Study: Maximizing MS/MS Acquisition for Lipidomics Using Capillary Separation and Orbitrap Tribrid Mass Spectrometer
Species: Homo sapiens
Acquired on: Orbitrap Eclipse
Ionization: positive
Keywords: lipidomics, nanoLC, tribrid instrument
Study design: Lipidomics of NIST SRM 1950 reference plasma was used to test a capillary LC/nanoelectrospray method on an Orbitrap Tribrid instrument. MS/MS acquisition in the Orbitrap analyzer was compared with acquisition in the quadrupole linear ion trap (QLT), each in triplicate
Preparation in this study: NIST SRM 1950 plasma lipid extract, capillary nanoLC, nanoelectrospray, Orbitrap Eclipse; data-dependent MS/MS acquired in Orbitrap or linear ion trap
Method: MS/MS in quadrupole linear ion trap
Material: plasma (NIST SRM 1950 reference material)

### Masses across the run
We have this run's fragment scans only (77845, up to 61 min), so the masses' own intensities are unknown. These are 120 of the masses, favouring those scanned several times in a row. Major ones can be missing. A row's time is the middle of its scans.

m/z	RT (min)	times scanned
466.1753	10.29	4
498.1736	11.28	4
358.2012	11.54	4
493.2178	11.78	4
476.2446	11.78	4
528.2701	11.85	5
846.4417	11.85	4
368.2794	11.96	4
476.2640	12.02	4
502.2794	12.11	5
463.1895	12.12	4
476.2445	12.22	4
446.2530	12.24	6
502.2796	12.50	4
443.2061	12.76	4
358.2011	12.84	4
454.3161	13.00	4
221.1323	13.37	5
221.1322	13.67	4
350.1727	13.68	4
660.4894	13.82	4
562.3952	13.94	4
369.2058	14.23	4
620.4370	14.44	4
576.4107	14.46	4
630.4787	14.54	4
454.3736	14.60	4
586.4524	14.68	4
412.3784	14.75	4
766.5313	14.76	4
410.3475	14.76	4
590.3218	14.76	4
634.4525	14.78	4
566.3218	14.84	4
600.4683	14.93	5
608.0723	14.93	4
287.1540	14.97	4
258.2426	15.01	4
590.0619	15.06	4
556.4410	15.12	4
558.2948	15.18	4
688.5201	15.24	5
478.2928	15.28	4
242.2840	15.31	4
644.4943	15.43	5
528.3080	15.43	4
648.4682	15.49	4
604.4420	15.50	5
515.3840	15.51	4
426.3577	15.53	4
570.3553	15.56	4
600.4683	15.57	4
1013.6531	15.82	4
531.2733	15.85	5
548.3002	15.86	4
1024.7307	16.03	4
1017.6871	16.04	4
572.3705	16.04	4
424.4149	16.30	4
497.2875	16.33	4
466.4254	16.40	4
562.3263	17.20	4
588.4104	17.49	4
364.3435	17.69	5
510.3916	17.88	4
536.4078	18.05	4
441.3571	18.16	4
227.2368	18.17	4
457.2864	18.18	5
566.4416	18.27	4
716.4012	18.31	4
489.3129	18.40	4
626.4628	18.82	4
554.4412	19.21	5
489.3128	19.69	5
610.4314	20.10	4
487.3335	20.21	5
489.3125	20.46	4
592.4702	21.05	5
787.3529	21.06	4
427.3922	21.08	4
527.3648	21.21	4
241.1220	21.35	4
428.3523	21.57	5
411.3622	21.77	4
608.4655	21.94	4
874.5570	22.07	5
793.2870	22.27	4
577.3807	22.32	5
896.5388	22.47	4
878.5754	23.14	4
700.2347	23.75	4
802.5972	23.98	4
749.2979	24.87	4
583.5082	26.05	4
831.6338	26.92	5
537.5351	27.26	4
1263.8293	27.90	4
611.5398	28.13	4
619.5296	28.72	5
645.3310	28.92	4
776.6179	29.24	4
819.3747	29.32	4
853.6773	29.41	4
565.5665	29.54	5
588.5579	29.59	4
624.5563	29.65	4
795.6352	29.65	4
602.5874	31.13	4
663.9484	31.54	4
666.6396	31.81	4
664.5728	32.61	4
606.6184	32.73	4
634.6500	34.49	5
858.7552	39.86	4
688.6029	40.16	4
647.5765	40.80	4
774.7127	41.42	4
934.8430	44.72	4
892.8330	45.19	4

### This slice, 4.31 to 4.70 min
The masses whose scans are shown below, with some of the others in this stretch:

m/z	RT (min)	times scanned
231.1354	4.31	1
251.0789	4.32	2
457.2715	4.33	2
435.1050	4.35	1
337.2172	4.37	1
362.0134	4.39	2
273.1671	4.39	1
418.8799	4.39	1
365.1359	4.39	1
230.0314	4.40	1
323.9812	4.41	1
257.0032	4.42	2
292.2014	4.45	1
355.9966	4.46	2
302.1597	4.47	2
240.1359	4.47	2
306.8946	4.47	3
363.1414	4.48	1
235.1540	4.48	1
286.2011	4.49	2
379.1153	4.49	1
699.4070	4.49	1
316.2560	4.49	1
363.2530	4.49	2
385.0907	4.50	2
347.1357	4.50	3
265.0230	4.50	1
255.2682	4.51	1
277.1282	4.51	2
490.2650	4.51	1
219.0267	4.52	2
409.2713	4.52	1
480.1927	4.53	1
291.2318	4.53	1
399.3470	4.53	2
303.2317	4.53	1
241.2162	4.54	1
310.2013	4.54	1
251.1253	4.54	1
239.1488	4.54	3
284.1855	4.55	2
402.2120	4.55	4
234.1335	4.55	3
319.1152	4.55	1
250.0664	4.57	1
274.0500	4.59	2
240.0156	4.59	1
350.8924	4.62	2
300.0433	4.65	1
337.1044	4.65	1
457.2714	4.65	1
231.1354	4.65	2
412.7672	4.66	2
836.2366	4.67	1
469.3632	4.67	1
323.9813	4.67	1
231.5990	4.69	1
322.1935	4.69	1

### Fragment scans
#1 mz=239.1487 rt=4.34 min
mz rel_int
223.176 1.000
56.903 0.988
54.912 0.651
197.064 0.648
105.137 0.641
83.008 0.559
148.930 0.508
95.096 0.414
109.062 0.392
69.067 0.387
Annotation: Unassigned.

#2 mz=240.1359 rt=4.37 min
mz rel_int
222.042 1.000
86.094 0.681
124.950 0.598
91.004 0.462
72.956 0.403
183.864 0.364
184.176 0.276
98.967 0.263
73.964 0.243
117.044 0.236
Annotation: No annotation.

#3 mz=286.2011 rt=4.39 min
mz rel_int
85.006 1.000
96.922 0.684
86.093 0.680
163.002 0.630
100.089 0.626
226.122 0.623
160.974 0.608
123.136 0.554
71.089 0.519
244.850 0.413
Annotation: Best ion formula, uncertain: C15H28NO4+. Much of the strong signal is not assigned to this ion.

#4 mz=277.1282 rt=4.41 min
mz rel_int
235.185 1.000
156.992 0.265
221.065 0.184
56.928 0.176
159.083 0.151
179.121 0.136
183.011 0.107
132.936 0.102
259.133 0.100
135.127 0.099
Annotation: Best ion formula, uncertain: C12H21O7+. A better scan would help confirm this. Much of the strong signal is not assigned to this ion.

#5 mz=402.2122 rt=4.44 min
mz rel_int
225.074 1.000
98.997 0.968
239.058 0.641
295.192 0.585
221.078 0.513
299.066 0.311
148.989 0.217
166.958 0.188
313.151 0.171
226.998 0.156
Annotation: Reads as siloxane background ion. A better scan would help confirm this. (p = 0.93)

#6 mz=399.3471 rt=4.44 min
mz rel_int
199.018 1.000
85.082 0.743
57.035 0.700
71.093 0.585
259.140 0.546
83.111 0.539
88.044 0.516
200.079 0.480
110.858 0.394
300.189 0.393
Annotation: Best ion formula, uncertain: C24H47O4+. Much of the strong signal is not assigned to this ion.

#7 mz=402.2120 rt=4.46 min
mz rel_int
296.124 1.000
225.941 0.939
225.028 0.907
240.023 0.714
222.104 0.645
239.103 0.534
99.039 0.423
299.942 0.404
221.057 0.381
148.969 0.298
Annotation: Reads as siloxane background ion. A better scan would help confirm this. (p = 0.93)

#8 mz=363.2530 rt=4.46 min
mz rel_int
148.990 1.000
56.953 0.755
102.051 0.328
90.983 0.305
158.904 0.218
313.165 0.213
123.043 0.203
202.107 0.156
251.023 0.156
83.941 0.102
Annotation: Best ion formula, uncertain: C22H35O4+. Much of the strong signal is not assigned to this ion.

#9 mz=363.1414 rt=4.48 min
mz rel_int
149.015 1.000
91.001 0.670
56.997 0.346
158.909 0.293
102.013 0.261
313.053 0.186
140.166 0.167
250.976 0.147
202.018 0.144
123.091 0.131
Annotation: Best ion formula, uncertain: C17H24NaO7+. Much of the strong signal is not assigned to this ion.

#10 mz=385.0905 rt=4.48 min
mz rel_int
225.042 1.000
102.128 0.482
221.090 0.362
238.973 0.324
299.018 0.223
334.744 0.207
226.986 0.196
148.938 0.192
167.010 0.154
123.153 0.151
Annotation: Reads as siloxane background ion. A better scan would help confirm this. (p = 0.93)

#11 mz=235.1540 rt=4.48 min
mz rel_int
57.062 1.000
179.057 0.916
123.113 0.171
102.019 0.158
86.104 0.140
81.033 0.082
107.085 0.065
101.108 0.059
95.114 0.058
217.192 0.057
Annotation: No confident match or formula.

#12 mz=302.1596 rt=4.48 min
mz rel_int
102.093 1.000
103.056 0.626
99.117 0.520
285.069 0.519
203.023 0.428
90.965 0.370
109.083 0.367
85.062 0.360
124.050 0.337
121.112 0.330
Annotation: Ion formula C14H24NO6+; adduct and structure open. A better scan would help confirm this. Much of the strong signal is not assigned to this ion.

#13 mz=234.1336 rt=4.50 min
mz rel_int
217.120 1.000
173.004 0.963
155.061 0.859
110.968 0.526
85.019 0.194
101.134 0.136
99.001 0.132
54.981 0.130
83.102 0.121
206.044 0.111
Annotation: Best ion formula, uncertain: C10H20NO5+. Much of the strong signal is not assigned to this ion.

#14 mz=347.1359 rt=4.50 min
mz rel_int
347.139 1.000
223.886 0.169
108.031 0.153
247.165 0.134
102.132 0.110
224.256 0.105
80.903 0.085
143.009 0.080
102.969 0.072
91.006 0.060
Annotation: Unassigned.

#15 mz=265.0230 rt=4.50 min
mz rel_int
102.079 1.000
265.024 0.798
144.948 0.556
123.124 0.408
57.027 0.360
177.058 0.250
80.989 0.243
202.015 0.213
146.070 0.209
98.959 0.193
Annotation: No confident match or formula.

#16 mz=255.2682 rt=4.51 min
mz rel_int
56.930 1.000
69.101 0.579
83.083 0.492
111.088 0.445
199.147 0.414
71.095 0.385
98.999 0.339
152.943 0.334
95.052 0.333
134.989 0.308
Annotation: Unknown.

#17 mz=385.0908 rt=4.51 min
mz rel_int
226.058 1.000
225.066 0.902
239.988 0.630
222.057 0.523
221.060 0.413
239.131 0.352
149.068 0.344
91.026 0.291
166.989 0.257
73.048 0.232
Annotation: Reads as siloxane background ion. A better scan would help confirm this. (p = 0.93)

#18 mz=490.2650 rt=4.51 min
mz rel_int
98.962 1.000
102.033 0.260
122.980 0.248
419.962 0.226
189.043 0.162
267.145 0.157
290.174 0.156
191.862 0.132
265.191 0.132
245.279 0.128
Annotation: Not annotated.

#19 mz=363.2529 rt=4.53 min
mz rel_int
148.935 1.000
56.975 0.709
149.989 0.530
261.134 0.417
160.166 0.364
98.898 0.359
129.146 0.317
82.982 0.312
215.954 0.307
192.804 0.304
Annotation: Best ion formula, uncertain: C22H35O4+. Much of the strong signal is not assigned to this ion.

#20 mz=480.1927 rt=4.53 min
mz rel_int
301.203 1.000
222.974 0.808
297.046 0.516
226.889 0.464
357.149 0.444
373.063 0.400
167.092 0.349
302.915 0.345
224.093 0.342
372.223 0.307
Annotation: No confident match or formula.

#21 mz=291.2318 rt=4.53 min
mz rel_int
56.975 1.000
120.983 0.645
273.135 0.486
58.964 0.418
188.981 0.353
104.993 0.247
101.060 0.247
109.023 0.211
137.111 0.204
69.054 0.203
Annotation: Best ion formula, uncertain: C19H31O2+. Much of the strong signal is not assigned to this ion.

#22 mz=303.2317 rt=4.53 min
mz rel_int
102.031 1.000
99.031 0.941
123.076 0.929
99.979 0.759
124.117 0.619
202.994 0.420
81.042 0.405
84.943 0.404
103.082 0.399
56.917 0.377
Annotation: Best ion formula, uncertain: C20H31O2+. Much of the strong signal is not assigned to this ion.

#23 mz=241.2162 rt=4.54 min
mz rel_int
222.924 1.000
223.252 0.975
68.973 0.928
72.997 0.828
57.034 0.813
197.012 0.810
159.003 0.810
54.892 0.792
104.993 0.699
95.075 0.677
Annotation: Best ion formula, uncertain: C15H29O2+. Much of the strong signal is not assigned to this ion.

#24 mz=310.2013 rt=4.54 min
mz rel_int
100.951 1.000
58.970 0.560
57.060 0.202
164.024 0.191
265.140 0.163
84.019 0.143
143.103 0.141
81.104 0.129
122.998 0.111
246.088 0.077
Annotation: Best ion formula, uncertain: C17H28NO4+. Much of the strong signal is not assigned to this ion.

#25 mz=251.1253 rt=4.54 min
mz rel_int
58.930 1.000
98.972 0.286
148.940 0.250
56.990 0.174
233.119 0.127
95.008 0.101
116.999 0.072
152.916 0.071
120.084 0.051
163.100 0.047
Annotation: Best ion formula, uncertain: C12H20NaO4+. This ion alone may not settle the call. Much of the strong signal is not assigned to this ion.

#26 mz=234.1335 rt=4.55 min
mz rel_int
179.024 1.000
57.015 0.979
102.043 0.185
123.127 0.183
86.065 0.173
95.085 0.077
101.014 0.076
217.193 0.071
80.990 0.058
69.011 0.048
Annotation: Best ion formula, uncertain: C10H20NO5+. Much of the strong signal is not assigned to this ion.

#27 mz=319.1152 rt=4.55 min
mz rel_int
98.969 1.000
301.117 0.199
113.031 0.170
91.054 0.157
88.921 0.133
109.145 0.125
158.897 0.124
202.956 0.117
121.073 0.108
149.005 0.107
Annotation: Best ion formula, uncertain: C15H20NaO6+. (p = 0.69).
Annotated peaks: 91.054 C7H7+

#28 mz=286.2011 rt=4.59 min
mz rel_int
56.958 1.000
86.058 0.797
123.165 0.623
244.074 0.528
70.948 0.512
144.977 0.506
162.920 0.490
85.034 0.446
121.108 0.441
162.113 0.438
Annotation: Best ion formula, uncertain: C15H28NO4+. Much of the strong signal is not assigned to this ion.

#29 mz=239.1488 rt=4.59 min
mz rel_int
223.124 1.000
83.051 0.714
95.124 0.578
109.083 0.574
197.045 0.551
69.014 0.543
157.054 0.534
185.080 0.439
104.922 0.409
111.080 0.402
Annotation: No annotation.

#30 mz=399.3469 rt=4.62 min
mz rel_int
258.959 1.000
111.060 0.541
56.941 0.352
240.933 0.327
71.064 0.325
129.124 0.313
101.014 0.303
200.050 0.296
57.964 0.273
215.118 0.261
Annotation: Best ion formula, uncertain: C24H47O4+. A better scan would help confirm this. Much of the strong signal is not assigned to this ion.

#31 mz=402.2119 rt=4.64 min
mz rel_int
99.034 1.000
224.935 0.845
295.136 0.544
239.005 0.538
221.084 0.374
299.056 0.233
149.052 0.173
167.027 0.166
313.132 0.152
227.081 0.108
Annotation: Reads as siloxane background ion. A better scan would help confirm this. (p = 0.93)

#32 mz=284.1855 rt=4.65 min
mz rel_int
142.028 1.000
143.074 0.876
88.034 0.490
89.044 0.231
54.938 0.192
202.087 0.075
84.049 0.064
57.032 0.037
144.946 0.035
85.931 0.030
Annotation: Best ion formula, uncertain: C15H26NO4+.

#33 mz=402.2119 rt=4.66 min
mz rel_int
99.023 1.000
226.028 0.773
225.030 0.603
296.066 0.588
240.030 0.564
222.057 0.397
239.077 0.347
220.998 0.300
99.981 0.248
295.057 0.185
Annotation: Reads as siloxane background ion. A better scan would help confirm this. (p = 0.93)

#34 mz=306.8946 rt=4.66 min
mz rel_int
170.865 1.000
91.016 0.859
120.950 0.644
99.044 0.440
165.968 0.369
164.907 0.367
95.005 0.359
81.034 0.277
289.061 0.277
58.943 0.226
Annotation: Not annotated.

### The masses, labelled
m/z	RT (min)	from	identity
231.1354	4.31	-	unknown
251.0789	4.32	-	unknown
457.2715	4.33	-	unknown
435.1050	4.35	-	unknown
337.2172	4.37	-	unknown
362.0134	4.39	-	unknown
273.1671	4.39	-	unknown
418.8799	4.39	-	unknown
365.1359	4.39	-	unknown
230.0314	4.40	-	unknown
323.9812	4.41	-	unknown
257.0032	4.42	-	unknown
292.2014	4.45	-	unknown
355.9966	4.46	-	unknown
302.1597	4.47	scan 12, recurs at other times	probably C14H24NO6+ (the spectrum may be mixed) (perhaps background, or a peak's tail)
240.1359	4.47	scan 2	unknown
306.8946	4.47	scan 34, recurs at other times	unknown (perhaps background, or a peak's tail)
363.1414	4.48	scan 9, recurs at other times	tentatively C17H24NaO7+ (the spectrum may be mixed) (perhaps background, or a peak's tail)
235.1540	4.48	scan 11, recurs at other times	unknown (perhaps background, or a peak's tail)
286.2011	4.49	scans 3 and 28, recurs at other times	tentatively C15H28NO4+ (the spectrum may be mixed) (perhaps background, or a peak's tail)
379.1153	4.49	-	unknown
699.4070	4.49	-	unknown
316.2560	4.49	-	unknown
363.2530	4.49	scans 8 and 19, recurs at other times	tentatively C22H35O4+ (the spectrum may be mixed) (perhaps background, or a peak's tail)
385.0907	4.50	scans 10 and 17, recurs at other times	probably a siloxane background ion (perhaps background, or a peak's tail)
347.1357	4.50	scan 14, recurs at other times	unknown (perhaps background, or a peak's tail)
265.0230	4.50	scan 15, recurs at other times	unknown (perhaps background, or a peak's tail)
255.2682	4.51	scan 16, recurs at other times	unknown (perhaps background, or a peak's tail)
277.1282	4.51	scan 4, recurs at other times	tentatively C12H21O7+ (the spectrum may be mixed) (perhaps background, or a peak's tail)
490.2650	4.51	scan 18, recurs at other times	unknown (perhaps background, or a peak's tail)
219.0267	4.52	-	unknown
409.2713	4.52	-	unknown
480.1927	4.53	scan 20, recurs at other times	unknown (perhaps background, or a peak's tail)
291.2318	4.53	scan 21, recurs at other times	tentatively C19H31O2+ (the spectrum may be mixed) (perhaps background, or a peak's tail)
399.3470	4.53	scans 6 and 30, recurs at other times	tentatively C24H47O4+ (the spectrum may be mixed) (perhaps background, or a peak's tail)
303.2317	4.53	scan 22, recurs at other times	tentatively C20H31O2+ (the spectrum may be mixed) (perhaps background, or a peak's tail)
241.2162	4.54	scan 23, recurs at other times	tentatively C15H29O2+ (the spectrum may be mixed) (perhaps background, or a peak's tail)
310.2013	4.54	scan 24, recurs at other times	tentatively C17H28NO4+ (the spectrum may be mixed) (perhaps background, or a peak's tail)
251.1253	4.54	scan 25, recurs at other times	tentatively C12H20NaO4+ (the spectrum may be mixed) (perhaps background, or a peak's tail)
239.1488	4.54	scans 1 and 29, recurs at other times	unknown (perhaps background, or a peak's tail)
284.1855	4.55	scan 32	tentatively C15H26NO4+
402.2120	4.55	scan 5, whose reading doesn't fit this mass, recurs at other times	unknown (perhaps background, or a peak's tail)
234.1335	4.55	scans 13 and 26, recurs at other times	tentatively C10H20NO5+ (the spectrum may be mixed) (perhaps background, or a peak's tail)
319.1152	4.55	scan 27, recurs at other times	tentatively C15H20NaO6+ (perhaps background, or a peak's tail)
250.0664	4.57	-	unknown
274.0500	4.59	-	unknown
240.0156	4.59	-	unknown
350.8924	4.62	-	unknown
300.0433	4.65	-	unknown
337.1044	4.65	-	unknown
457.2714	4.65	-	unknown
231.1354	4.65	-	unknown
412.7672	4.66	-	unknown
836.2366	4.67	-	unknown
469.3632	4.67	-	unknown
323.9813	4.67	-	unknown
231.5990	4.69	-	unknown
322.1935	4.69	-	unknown